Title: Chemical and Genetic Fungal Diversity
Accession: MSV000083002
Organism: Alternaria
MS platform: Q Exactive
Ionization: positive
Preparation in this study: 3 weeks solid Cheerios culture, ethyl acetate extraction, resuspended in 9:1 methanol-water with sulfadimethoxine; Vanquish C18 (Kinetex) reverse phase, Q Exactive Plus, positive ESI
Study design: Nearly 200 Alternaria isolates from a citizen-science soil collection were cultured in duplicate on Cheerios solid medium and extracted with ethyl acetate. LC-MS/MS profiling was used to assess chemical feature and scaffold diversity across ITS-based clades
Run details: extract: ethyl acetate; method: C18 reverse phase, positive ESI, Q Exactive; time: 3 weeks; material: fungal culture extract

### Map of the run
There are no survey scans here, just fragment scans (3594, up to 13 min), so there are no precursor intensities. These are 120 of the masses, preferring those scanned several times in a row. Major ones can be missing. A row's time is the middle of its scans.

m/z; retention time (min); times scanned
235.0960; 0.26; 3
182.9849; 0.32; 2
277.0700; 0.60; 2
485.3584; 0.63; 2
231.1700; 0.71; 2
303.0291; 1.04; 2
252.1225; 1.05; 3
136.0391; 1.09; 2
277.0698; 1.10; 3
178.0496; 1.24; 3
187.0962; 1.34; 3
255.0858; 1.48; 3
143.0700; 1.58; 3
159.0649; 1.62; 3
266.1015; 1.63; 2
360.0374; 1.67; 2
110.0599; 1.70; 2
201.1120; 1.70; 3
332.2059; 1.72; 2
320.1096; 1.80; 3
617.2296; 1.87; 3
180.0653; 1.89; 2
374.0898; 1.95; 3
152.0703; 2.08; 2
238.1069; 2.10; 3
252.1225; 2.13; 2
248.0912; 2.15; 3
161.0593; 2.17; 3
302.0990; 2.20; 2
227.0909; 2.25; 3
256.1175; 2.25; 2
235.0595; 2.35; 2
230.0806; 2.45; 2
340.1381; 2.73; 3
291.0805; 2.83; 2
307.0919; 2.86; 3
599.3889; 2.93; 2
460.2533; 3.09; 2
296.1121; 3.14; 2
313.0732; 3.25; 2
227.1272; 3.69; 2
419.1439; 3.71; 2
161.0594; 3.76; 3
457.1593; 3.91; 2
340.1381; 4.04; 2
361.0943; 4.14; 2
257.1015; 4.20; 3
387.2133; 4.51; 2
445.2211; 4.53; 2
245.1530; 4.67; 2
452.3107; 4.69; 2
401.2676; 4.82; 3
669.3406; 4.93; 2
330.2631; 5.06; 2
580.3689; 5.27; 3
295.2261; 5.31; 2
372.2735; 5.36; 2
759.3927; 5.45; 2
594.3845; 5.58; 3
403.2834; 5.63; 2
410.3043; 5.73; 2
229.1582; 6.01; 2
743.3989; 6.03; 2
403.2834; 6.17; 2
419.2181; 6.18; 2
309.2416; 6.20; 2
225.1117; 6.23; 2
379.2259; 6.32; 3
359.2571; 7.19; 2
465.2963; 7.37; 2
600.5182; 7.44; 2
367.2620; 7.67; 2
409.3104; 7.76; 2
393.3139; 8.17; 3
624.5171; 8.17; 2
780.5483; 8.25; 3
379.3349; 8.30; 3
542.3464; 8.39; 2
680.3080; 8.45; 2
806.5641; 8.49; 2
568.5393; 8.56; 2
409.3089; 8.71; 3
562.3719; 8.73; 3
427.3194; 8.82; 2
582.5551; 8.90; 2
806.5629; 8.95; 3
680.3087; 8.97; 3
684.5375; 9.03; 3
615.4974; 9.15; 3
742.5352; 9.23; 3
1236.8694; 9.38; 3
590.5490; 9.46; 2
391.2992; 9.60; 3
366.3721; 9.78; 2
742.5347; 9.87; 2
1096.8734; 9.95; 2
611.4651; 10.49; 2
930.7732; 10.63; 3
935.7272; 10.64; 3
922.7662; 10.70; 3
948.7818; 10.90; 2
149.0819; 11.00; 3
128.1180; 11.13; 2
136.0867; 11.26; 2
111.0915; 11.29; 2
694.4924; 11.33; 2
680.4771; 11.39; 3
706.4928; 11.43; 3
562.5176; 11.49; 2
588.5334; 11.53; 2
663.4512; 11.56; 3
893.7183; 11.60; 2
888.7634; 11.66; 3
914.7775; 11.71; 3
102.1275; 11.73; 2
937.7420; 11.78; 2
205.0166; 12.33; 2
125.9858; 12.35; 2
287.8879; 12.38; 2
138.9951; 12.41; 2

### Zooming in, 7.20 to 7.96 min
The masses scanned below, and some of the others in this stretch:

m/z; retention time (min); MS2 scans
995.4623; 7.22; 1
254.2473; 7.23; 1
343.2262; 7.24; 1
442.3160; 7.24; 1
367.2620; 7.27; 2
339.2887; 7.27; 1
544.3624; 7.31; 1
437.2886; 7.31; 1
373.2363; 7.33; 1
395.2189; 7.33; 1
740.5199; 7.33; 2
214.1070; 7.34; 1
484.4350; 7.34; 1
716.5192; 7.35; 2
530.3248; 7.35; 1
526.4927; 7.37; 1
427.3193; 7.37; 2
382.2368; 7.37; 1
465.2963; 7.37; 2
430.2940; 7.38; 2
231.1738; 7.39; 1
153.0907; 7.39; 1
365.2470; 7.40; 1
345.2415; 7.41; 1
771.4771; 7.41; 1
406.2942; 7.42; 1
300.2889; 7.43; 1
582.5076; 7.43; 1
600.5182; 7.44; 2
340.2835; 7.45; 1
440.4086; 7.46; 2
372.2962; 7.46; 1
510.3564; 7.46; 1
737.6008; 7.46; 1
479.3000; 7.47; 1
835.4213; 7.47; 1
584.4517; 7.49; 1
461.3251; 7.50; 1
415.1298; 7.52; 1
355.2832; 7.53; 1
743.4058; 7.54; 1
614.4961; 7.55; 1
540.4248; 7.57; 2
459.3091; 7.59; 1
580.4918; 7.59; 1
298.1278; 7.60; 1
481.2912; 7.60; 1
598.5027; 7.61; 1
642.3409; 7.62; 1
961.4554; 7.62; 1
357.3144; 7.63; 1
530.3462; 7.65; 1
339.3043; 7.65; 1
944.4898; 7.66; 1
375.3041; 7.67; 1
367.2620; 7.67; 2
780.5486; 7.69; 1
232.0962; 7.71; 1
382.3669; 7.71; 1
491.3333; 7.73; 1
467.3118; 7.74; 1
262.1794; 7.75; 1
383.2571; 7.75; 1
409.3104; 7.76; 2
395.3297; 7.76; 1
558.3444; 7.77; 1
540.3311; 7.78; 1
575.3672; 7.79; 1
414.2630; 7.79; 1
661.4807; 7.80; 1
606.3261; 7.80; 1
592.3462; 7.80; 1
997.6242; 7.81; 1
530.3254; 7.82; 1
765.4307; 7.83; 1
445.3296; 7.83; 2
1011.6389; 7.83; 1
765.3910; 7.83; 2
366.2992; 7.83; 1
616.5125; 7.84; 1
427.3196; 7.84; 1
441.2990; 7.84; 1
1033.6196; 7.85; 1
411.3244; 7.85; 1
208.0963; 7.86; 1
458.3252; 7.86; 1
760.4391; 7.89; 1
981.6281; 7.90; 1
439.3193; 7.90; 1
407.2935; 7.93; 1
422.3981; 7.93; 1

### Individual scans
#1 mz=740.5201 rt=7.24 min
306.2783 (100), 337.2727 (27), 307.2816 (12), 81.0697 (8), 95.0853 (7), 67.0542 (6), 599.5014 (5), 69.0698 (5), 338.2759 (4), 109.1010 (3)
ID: C41H75NO8P+; most likely C41H74NO8P as [M+H]+. No structure assigned.
Peak formulas, by exact mass: m/z 599.5014 C39H67O4+ (loss of C2H8NO4P); m/z 337.2727 C21H37O3+; m/z 306.2783 C20H36NO+; m/z 95.0853 C7H11+; m/z 81.0697 C6H9+; m/z 69.0698 C5H9+; m/z 67.0542 C5H7+

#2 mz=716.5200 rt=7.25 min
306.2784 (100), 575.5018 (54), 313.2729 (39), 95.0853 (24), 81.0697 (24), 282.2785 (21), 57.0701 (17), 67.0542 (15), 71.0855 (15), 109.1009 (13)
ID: Level 3: PE 34:2 | C39H74NO8P | [M+H]+.
Peak formulas, by exact mass: m/z 575.5018 C37H67O4+ (loss of C2H8NO4P); m/z 313.2729 C19H37O3+; m/z 306.2784 C20H36NO+; m/z 282.2785 C18H36NO+; m/z 109.1009 C8H13+; m/z 95.0853 C7H11+; m/z 81.0697 C6H9+; m/z 71.0855 C5H11+; m/z 67.0542 C5H7+; m/z 57.0701 C4H9+

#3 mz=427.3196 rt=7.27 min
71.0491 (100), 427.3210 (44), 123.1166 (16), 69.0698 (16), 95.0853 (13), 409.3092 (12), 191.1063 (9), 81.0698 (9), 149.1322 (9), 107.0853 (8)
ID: Ion formula C28H43O3+; adduct and structure open.
Peak formulas, by exact mass: m/z 427.3210 C28H43O3+ (precursor); m/z 409.3092 C28H41O2+ (loss of H2O); m/z 191.1063 C12H15O2+; m/z 149.1322 C11H17+; m/z 123.1166 C9H15+; m/z 107.0853 C8H11+; m/z 95.0853 C7H11+; m/z 81.0698 C6H9+; m/z 71.0491 C4H7O+; m/z 69.0698 C5H9+

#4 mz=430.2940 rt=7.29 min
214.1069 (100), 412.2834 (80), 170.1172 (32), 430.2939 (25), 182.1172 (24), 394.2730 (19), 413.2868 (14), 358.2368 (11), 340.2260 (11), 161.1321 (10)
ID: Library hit: Oc1c(C(=O)C2C3C(C)CC(C)CC3C=CC2C2(C)OC2C)c(O)n(C)c1C(C)CC; C26H39NO4; [M+H]+.
Peak formulas, by exact mass: m/z 430.2939 C26H40NO4+ (precursor); m/z 412.2834 C26H38NO3+ (loss of H2O); m/z 394.2730 C26H36NO2+ (loss of 2 H2O); m/z 358.2368 C22H32NO3+ (piece *C1C=CC2CC(C)CC(C)C2C1C(=O)c1c(O)c(C(C)CC)n(C)c1O); m/z 340.2260 C22H30NO2+ (loss of C4H10O2); m/z 214.1069 C10H16NO4+; m/z 182.1172 C10H16NO2+; m/z 170.1172 C9H16NO2+ (piece *c1c(O)c(C(C)CC)n(C)c1O); m/z 161.1321 C12H17+

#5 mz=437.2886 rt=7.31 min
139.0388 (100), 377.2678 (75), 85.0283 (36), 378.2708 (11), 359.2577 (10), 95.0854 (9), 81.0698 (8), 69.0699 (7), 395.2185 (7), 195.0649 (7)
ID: C25H41O6+; most likely C25H40O6 as [M+H]+. No structure assigned.
Peak formulas, by exact mass: m/z 377.2678 C23H37O4+ (loss of C2H4O2); m/z 359.2577 C23H35O3+ (loss of C2H6O3); m/z 195.0649 C10H11O4+; m/z 139.0388 C7H7O3+; m/z 95.0854 C7H11+; m/z 85.0283 C4H5O2+; m/z 81.0698 C6H9+; m/z 69.0699 C5H9+

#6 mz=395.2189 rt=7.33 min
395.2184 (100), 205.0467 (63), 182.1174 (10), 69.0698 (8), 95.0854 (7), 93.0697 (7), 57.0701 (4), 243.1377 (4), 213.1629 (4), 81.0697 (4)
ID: C23H32NaO4+; most likely C23H32O4 as [M+Na]+. No structure assigned.
Peak formulas, by exact mass: m/z 395.2184 C23H32NaO4+ (precursor); m/z 243.1377 C16H19O2+ (loss of C7H13NaO2); m/z 213.1629 C16H21+ (loss of C7H11NaO4); m/z 205.0467 C9H10NaO4+ (loss of C14H22); m/z 95.0854 C7H11+; m/z 93.0697 C7H9+; m/z 81.0697 C6H9+; m/z 69.0698 C5H9+; m/z 57.0701 C4H9+

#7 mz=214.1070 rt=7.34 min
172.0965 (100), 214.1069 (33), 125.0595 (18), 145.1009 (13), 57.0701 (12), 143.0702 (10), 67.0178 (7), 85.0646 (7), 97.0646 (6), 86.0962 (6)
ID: Ion formula C10H16NO4+; adduct and structure open.
Peak formulas, by exact mass: m/z 214.1069 C10H16NO4+ (precursor); m/z 172.0965 C8H14NO3+ (loss of C2H2O); m/z 143.0702 C7H11O3+ (loss of C3H5NO); m/z 125.0595 C7H9O2+ (loss of C3H7NO2); m/z 97.0646 C6H9O+ (loss of C4H7NO3); m/z 86.0962 C5H12N+ (loss of C5H4O4); m/z 85.0646 C5H9O+ (loss of C5H7NO3); m/z 67.0178 C4H3O+ (loss of C6H13NO3); m/z 57.0701 C4H9+ (loss of C6H7NO4)

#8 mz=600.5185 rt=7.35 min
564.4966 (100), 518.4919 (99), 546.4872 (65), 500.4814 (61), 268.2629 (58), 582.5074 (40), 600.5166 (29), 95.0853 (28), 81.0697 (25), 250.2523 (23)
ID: C35H70NO6+; most likely C35H69NO6 as [M+H]+. No structure assigned.
Peak formulas, by exact mass: m/z 600.5166 C35H70NO6+ (precursor); m/z 582.5074 C35H68NO5+ (loss of H2O); m/z 564.4966 C35H66NO4+ (loss of 2 H2O); m/z 546.4872 C35H64NO3+ (loss of 3 H2O); m/z 518.4919 C34H64NO2+; m/z 500.4814 C34H62NO+; m/z 268.2629 C17H34NO+; m/z 250.2523 C17H32N+; m/z 95.0853 C7H11+; m/z 81.0697 C6H9+

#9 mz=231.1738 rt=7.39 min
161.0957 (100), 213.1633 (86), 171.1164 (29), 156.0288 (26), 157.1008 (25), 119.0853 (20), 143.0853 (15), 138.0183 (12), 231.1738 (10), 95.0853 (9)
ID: Ion formula C16H23O+; adduct and structure open.
Peak formulas, by exact mass: m/z 231.1738 C16H23O+ (precursor); m/z 213.1633 C16H21+ (loss of H2O); m/z 171.1164 C13H15+ (loss of C3H8O); m/z 161.0957 C11H13O+ (loss of C5H10); m/z 157.1008 C12H13+ (loss of C4H10O); m/z 143.0853 C11H11+ (loss of C5H12O); m/z 119.0853 C9H11+ (loss of C7H12O); m/z 95.0853 C7H11+ (loss of C9H12O)

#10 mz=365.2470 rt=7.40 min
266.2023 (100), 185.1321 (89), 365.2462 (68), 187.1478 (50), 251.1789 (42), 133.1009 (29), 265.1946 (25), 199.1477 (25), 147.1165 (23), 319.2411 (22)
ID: Ion formula C25H33O2+; adduct and structure open.
Peak formulas, by exact mass: m/z 365.2462 C25H33O2+ (precursor); m/z 319.2411 C24H31+ (loss of CH2O2); m/z 266.2023 C20H26+•; m/z 265.1946 C20H25+ (loss of C5H8O2); m/z 251.1789 C19H23+ (loss of C6H10O2); m/z 199.1477 C15H19+ (loss of C10H14O2); m/z 187.1478 C14H19+ (loss of C11H14O2); m/z 185.1321 C14H17+ (loss of C11H16O2); m/z 147.1165 C11H15+; m/z 133.1009 C10H13+

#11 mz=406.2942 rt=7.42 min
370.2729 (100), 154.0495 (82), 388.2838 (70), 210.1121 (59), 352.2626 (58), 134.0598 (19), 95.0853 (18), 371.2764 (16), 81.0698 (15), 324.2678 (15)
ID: Ion formula C24H40NO4+; adduct and structure open.
Peak formulas, by exact mass: m/z 388.2838 C24H38NO3+ (loss of H2O); m/z 370.2729 C24H36NO2+ (loss of 2 H2O); m/z 352.2626 C24H34NO+ (loss of 3 H2O); m/z 324.2678 C23H34N+; m/z 210.1121 C11H16NO3+ (loss of C13H24O); m/z 154.0495 C7H8NO3+; m/z 134.0598 C8H8NO+; m/z 95.0853 C7H11+; m/z 81.0698 C6H9+

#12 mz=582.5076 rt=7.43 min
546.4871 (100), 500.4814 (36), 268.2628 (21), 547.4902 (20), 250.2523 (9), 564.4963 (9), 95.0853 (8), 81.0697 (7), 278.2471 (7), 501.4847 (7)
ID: Elutes with scan 8, and together they fit one molecule, C35H69NO6, as [M+H]+ there and [M+H-H2O]+ here. That would make the ion C35H68NO5+.
Peak formulas, by exact mass: m/z 564.4963 C35H66NO4+ (loss of H2O); m/z 546.4871 C35H64NO3+ (loss of 2 H2O); m/z 500.4814 C34H62NO+; m/z 278.2471 C18H32NO+; m/z 268.2628 C17H34NO+; m/z 250.2523 C17H32N+; m/z 95.0853 C7H11+; m/z 81.0697 C6H9+

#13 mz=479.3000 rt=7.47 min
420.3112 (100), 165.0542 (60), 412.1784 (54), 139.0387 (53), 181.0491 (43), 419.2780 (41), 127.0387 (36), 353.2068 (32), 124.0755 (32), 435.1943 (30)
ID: Precursor loses C2H4O2 to 419.2780. By mass alone: 139.0387 C7H7O3+, 127.0387 C6H7O3+, 124.0755 C7H10NO+.

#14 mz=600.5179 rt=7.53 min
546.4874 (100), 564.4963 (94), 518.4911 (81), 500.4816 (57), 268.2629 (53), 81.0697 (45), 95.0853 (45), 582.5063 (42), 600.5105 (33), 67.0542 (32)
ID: C35H70NO6+; most likely C35H69NO6 as [M+H]+. No structure assigned.
Peak formulas, by exact mass: m/z 582.5063 C35H68NO5+ (loss of H2O); m/z 564.4963 C35H66NO4+ (loss of 2 H2O); m/z 546.4874 C35H64NO3+ (loss of 3 H2O); m/z 518.4911 C34H64NO2+; m/z 500.4816 C34H62NO+; m/z 268.2629 C17H34NO+; m/z 95.0853 C7H11+; m/z 81.0697 C6H9+; m/z 67.0542 C5H7+

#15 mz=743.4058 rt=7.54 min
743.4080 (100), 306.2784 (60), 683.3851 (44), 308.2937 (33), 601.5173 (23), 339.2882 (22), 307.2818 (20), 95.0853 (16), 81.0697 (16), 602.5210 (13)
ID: Precursor loses C2H4O2 to 683.3851. By mass alone: 95.0853 C7H11+, 81.0697 C6H9+.

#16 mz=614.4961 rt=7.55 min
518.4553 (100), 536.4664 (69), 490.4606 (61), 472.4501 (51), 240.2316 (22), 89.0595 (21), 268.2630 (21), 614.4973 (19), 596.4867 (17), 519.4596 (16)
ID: Precursor loses H2O to 596.4867. Candidate ion formulas, none certain: C35H68NO7+, score 0.82. Top candidate: [M+H]+ of C35H67NO7. Under C35H68NO7+: fragments: 596.4867 C35H66NO6+, 536.4664 C33H62NO4+, 518.4553 C33H60NO3+, 490.4606 C32H60NO2+, 472.4501 C32H58NO+, 268.2630 C17H34NO+, 240.2316 C15H30NO+.

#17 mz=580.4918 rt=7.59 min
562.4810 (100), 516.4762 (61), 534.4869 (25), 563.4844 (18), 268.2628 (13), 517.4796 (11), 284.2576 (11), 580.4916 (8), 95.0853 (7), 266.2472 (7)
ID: Ion formula C35H66NO5+; adduct and structure open.
Peak formulas, by exact mass: m/z 580.4916 C35H66NO5+ (precursor); m/z 562.4810 C35H64NO4+ (loss of H2O); m/z 534.4869 C34H64NO3+ (loss of CH2O2); m/z 516.4762 C34H62NO2+ (loss of CH2O2 + H2O); m/z 284.2576 C17H34NO2+; m/z 268.2628 C17H34NO+; m/z 266.2472 C17H32NO+; m/z 95.0853 C7H11+

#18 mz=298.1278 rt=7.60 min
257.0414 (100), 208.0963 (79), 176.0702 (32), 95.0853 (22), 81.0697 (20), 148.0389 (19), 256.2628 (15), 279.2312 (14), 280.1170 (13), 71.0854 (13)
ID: Tentative composition C14H20NO6+.
Peak formulas, by exact mass: m/z 280.1170 C14H18NO5+ (loss of H2O); m/z 208.0963 C11H14NO3+ (loss of C3H6O3); m/z 176.0702 C10H10NO2+ (loss of C4H10O4); m/z 148.0389 C8H6NO2+ (loss of C6H14O4); m/z 95.0853 C7H11+; m/z 81.0697 C6H9+; m/z 71.0854 C5H11+

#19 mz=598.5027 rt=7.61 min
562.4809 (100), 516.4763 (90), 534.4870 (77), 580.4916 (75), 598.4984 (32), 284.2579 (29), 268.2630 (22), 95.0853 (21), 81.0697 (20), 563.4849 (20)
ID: Ion formula C35H68NO6+; adduct and structure open.
Peak formulas, by exact mass: m/z 598.4984 C35H68NO6+ (precursor); m/z 580.4916 C35H66NO5+ (loss of H2O); m/z 562.4809 C35H64NO4+ (loss of 2 H2O); m/z 534.4870 C34H64NO3+ (loss of CH2O2 + H2O); m/z 516.4763 C34H62NO2+; m/z 284.2579 C17H34NO2+; m/z 268.2630 C17H34NO+; m/z 95.0853 C7H11+; m/z 81.0697 C6H9+

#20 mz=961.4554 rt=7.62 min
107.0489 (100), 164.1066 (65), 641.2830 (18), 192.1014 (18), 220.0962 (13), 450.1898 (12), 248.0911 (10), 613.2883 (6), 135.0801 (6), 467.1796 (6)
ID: By mass alone: 164.1066 C10H14NO+, 135.0801 C9H11O+, 107.0489 C7H7O+.

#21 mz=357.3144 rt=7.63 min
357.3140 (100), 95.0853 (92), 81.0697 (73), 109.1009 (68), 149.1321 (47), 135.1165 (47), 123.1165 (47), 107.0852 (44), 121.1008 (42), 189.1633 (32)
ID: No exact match. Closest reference: Protopanaxadiol, CC(C)=CCCC(C)(O)C1CCC2(C)C1C(O)CC1C3(C)CCC(O)C(C)(C)C3CCC12C ([M+H-2H2O]+ 425.3778), shifted by -68.0626 (-C5H8). (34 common, 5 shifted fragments) That gives C25H41O+.
Peak formulas, by exact mass: m/z 357.3140 C25H41O+ (precursor); m/z 189.1633 C14H21+ (loss of C11H20O); m/z 149.1321 C11H17+; m/z 135.1165 C10H15+; m/z 123.1165 C9H15+; m/z 121.1008 C9H13+; m/z 109.1009 C8H13+; m/z 107.0852 C8H11+; m/z 95.0853 C7H11+; m/z 81.0697 C6H9+

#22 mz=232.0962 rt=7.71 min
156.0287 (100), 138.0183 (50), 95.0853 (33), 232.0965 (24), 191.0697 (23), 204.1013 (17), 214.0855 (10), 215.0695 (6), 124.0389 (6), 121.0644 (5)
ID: Tentative composition C13H14NO3+.
Peak formulas, by exact mass: m/z 232.0965 C13H14NO3+ (precursor); m/z 215.0695 C13H11O3+ (loss of NH3); m/z 214.0855 C13H12NO2+ (loss of H2O); m/z 204.1013 C12H14NO2+ (loss of CO); m/z 191.0697 C11H11O3+ (loss of C2H3N); m/z 138.0183 C6H4NO3+ (loss of C7H10); m/z 124.0389 C6H6NO2+ (loss of C7H8O); m/z 121.0644 C8H9O+ (loss of C5H5NO2); m/z 95.0853 C7H11+ (loss of C6H3NO3)
Candidates for C13H13NO3 [M+H]+, with the chance of each: 13% C=C1NC(=O)C(C(=O)C=CC=CC=CC)=C1O (in silico); 87% none of these

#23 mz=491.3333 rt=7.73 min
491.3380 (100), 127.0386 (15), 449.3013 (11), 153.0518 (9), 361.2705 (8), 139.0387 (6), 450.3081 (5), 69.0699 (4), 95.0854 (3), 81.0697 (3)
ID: By mass alone: 139.0387 C7H7O3+, 127.0386 C6H7O3+, 95.0854 C7H11+, 81.0697 C6H9+, 69.0699 C5H9+.

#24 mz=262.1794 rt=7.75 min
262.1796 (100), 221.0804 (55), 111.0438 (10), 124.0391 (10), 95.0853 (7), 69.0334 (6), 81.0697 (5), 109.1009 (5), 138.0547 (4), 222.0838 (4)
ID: C16H24NO2+; most likely C16H23NO2 as [M+H]+. No structure assigned.

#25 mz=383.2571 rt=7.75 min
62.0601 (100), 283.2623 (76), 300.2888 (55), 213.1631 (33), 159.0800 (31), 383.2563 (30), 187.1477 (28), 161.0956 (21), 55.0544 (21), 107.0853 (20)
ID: Ion formula C25H35O3+; adduct and structure open. May be an in-source fragment.
Peak formulas, by exact mass: m/z 383.2563 C25H35O3+ (precursor); m/z 213.1631 C16H21+ (loss of C9H14O3); m/z 187.1477 C14H19+ (loss of C11H16O3); m/z 161.0956 C11H13O+; m/z 159.0800 C11H11O+; m/z 107.0853 C8H11+; m/z 55.0544 C4H7+

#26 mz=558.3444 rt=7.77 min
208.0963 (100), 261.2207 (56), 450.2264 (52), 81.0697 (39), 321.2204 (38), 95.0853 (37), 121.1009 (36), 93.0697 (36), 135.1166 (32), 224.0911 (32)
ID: Tentative composition C29H52NO7S+. The call may need more than this one scan.
Peak formulas, by exact mass: m/z 261.2207 C18H29O+; m/z 224.0911 C11H14NO4+; m/z 208.0963 C11H14NO3+; m/z 135.1166 C10H15+; m/z 121.1009 C9H13+; m/z 95.0853 C7H11+; m/z 93.0697 C7H9+; m/z 81.0697 C6H9+

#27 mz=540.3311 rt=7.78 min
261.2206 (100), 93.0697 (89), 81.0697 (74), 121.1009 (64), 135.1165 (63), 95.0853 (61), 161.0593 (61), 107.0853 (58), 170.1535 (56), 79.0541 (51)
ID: Tentative composition C32H46NO6+. Another ion of the same compound would help confirm this.
Peak formulas, by exact mass: m/z 261.2206 C18H29O+; m/z 170.1535 C10H20NO+; m/z 161.0593 C10H9O2+; m/z 135.1165 C10H15+; m/z 121.1009 C9H13+; m/z 107.0853 C8H11+; m/z 95.0853 C7H11+; m/z 93.0697 C7H9+; m/z 81.0697 C6H9+; m/z 79.0541 C6H7+

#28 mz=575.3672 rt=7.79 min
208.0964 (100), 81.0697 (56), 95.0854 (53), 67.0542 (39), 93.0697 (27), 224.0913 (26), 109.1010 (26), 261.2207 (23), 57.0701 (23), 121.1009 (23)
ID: Tentative composition C32H51N2O7+. Another ion of the same compound would help confirm this.
Peak formulas, by exact mass: m/z 261.2207 C18H29O+; m/z 224.0913 C11H14NO4+; m/z 208.0964 C11H14NO3+; m/z 121.1009 C9H13+; m/z 109.1010 C8H13+; m/z 95.0854 C7H11+; m/z 93.0697 C7H9+; m/z 81.0697 C6H9+; m/z 67.0542 C5H7+; m/z 57.0701 C4H9+

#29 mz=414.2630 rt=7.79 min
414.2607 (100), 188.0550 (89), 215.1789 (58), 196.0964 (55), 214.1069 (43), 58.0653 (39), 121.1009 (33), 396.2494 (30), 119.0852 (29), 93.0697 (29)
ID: C25H36NO4+; most likely C25H35NO4 as [M+H]+. No structure assigned.
Peak formulas, by exact mass: m/z 414.2607 C25H36NO4+ (precursor); m/z 215.1789 C16H23+ (loss of C9H13NO4); m/z 214.1069 C10H16NO4+; m/z 196.0964 C10H14NO3+; m/z 121.1009 C9H13+; m/z 119.0852 C9H11+; m/z 93.0697 C7H9+; m/z 58.0653 C3H8N+
Candidates for C25H35NO4 [M+H]+, with the chance of each: 33% Phomasetin, CC=CC=CC1C(C)=CC2CC(C)CCC2C1(C)C(O)=C1C(=O)C(CO)N(C)C1=O; 19% Coniosetin, CC=CC=CC1C(C)=CC2CC(C)CCC2C1(C)C(O)=C1C(=O)C(C(C)O)N=C1O; 48% none of these

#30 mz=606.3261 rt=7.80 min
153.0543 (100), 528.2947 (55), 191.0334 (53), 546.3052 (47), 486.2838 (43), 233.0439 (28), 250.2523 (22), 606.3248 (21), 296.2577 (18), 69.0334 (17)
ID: Ion formula C32H48NO10+; adduct and structure open.
Peak formulas, by exact mass: m/z 606.3248 C32H48NO10+ (precursor); m/z 546.3052 C30H44NO8+ (loss of C2H4O2); m/z 528.2947 C30H42NO7+ (loss of C2H6O3); m/z 486.2838 C28H40NO6+ (loss of C4H8O4); m/z 296.2577 C18H34NO2+; m/z 250.2523 C17H32N+; m/z 233.0439 C12H9O5+; m/z 191.0334 C10H7O4+; m/z 153.0543 C8H9O3+; m/z 69.0334 C4H5O+

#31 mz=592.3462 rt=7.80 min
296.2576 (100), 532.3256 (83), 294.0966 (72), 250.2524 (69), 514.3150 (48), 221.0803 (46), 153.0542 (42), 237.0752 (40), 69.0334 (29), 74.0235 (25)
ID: Ion formula C32H50NO9+; adduct and structure open.
Peak formulas, by exact mass: m/z 532.3256 C30H46NO7+ (loss of C2H4O2); m/z 514.3150 C30H44NO6+ (loss of C2H6O3); m/z 296.2576 C18H34NO2+; m/z 294.0966 C14H16NO6+; m/z 250.2524 C17H32N+; m/z 237.0752 C12H13O5+; m/z 221.0803 C12H13O4+; m/z 153.0542 C8H9O3+; m/z 74.0235 C2H4NO2+; m/z 69.0334 C4H5O+

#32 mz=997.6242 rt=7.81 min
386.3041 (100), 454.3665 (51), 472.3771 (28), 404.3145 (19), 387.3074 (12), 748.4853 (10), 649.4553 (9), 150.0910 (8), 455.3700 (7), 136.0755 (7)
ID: By mass alone: 150.0910 C9H12NO+, 136.0755 C8H10NO+.

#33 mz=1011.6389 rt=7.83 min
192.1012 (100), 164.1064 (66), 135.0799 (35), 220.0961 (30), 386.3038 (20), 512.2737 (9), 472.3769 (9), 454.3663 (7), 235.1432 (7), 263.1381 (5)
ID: By mass alone: 164.1064 C10H14NO+, 135.0799 C9H11O+.

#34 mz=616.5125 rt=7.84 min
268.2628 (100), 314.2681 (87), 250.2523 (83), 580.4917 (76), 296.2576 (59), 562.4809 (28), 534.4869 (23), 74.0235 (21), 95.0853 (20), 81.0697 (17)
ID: Tentative composition C35H70NO7+.
Peak formulas, by exact mass: m/z 580.4917 C35H66NO5+ (loss of 2 H2O); m/z 562.4809 C35H64NO4+ (loss of 3 H2O); m/z 534.4869 C34H64NO3+; m/z 314.2681 C18H36NO3+; m/z 296.2576 C18H34NO2+; m/z 268.2628 C17H34NO+; m/z 250.2523 C17H32N+; m/z 95.0853 C7H11+; m/z 81.0697 C6H9+; m/z 74.0235 C2H4NO2+

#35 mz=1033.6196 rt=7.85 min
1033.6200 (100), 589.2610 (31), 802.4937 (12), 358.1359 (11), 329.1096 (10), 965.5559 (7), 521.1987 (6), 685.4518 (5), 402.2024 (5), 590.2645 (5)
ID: Precursor loses C5H8 to 965.5559.

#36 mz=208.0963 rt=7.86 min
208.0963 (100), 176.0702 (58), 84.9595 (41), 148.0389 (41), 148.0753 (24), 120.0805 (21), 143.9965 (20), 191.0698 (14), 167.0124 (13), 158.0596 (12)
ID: Tentative composition C11H14NO3+.
Peak formulas, by exact mass: m/z 208.0963 C11H14NO3+ (precursor); m/z 191.0698 C11H11O3+ (loss of NH3); m/z 176.0702 C10H10NO2+ (loss of CH4O); m/z 158.0596 C10H8NO+; m/z 148.0753 C9H10NO+ (loss of C2H4O2); m/z 148.0389 C8H6NO2+ (loss of C3H8O); m/z 120.0805 C8H10N+ (loss of C3H4O3)

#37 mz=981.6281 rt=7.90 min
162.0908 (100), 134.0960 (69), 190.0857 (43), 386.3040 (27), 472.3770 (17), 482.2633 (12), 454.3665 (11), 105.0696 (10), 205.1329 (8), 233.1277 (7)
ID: By mass alone: 134.0960 C9H12N+, 105.0696 C8H9+.

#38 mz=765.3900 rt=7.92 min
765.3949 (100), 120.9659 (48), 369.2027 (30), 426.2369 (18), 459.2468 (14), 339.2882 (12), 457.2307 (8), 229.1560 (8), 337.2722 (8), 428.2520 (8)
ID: Tentative composition C38H53N8O9+. The call may need more than this one scan.
Peak formulas, by exact mass: m/z 765.3949 C38H53N8O9+ (precursor); m/z 426.2369 C24H32N3O4+; m/z 369.2027 C19H25N6O2+; m/z 339.2882 C21H39O3+; m/z 337.2722 C21H37O3+; m/z 229.1560 C14H19N3+•

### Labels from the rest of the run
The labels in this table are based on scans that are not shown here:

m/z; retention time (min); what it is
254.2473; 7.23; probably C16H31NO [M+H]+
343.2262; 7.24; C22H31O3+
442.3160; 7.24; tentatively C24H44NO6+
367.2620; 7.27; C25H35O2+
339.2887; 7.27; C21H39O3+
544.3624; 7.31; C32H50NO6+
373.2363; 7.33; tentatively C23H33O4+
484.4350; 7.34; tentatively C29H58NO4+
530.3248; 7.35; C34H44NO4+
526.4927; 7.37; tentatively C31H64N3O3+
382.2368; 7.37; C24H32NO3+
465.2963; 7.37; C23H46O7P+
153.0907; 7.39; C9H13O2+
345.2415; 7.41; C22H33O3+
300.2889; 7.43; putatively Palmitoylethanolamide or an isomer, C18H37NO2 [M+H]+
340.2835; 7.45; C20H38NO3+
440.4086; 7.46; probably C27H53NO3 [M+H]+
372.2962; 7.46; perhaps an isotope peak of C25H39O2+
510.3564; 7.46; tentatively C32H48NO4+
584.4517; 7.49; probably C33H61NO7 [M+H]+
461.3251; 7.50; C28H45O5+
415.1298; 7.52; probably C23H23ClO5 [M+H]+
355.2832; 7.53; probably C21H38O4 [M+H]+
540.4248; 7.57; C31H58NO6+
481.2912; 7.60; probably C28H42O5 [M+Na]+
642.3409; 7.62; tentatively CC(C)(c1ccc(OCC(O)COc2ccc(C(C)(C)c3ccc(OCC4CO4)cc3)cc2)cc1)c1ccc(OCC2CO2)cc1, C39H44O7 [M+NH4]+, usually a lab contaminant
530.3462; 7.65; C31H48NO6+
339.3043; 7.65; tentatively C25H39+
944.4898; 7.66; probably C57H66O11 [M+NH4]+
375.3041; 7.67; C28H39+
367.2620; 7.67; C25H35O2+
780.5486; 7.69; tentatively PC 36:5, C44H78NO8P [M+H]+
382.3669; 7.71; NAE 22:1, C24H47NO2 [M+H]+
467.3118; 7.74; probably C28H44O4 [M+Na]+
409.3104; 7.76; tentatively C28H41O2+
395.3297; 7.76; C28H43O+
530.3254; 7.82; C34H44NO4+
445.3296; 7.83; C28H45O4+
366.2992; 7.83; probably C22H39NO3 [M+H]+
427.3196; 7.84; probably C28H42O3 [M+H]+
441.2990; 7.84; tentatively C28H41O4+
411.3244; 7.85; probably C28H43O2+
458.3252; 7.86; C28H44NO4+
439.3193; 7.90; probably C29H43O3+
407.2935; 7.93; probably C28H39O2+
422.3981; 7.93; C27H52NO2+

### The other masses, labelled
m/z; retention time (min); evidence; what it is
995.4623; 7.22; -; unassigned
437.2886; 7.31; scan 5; probably C25H40O6 [M+H]+
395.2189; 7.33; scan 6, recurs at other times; probably C23H32O4 [M+Na]+ (perhaps background, or a peak's tail)
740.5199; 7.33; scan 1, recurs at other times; probably C41H74NO8P [M+H]+ (perhaps background, or a peak's tail)
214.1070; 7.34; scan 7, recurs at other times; C10H16NO4+ (perhaps background, or a peak's tail)
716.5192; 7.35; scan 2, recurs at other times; PE 34:2, C39H74NO8P [M+H]+ (perhaps background, or a peak's tail)
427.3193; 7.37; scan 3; C28H43O3+
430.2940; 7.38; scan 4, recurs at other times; putatively CCC(C)c1c(O)c(C(=O)C2C3C(C)CC(C)CC3C=CC2C2(C)OC2C)c(O)n1C, C26H39NO4 [M+H]+ (perhaps background, or a peak's tail)
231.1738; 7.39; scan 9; C16H23O+
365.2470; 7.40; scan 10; C25H33O2+
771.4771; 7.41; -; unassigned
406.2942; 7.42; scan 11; C24H40NO4+
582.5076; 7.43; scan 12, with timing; probably [M+H-H2O]+ of the molecule that gives 600.5182 (C35H69NO6)
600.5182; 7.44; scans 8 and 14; probably C35H69NO6 [M+H]+
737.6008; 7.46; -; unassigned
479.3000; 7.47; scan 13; unassigned
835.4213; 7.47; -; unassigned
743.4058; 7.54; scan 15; unassigned
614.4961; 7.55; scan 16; unassigned
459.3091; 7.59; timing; probably [M+H]+ of the molecule that gives 481.2912 (C28H42O5)
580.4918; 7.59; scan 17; C35H66NO5+
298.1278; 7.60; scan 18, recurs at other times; tentatively C14H20NO6+ (perhaps background, or a peak's tail)
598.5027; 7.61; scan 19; C35H68NO6+
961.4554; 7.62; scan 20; unassigned
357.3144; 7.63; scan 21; C25H41O+
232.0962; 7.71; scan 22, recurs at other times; tentatively C13H14NO3+ (perhaps background, or a peak's tail)
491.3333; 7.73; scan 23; unassigned
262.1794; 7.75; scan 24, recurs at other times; probably C16H23NO2 [M+H]+ (perhaps background, or a peak's tail)
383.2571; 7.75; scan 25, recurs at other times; probably C25H35O3+ (perhaps background, or a peak's tail)
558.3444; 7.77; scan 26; tentatively C29H52NO7S+
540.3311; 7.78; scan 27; tentatively C32H46NO6+
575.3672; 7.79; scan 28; tentatively C32H51N2O7+
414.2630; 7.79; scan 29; probably C25H35NO4 [M+H]+
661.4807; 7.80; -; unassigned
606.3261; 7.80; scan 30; C32H48NO10+
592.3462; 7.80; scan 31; C32H50NO9+
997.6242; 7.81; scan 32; unassigned
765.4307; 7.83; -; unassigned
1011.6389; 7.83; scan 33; unassigned
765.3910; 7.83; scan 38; tentatively C38H53N8O9+
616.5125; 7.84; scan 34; tentatively C35H70NO7+
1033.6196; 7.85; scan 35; unassigned
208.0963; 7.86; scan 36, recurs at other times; tentatively C11H14NO3+ (perhaps background, or a peak's tail)
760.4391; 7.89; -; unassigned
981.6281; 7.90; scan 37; unassigned

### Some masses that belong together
- At 7.44 min, 2 masses probably come from one molecule, C35H69NO6: 600.5182 [M+H]+ and 582.5076 [M+H-H2O]+.
- At 7.60 min, 2 masses probably come from one molecule, C28H42O5: 481.2912 [M+Na]+ and 459.3091 [M+H]+.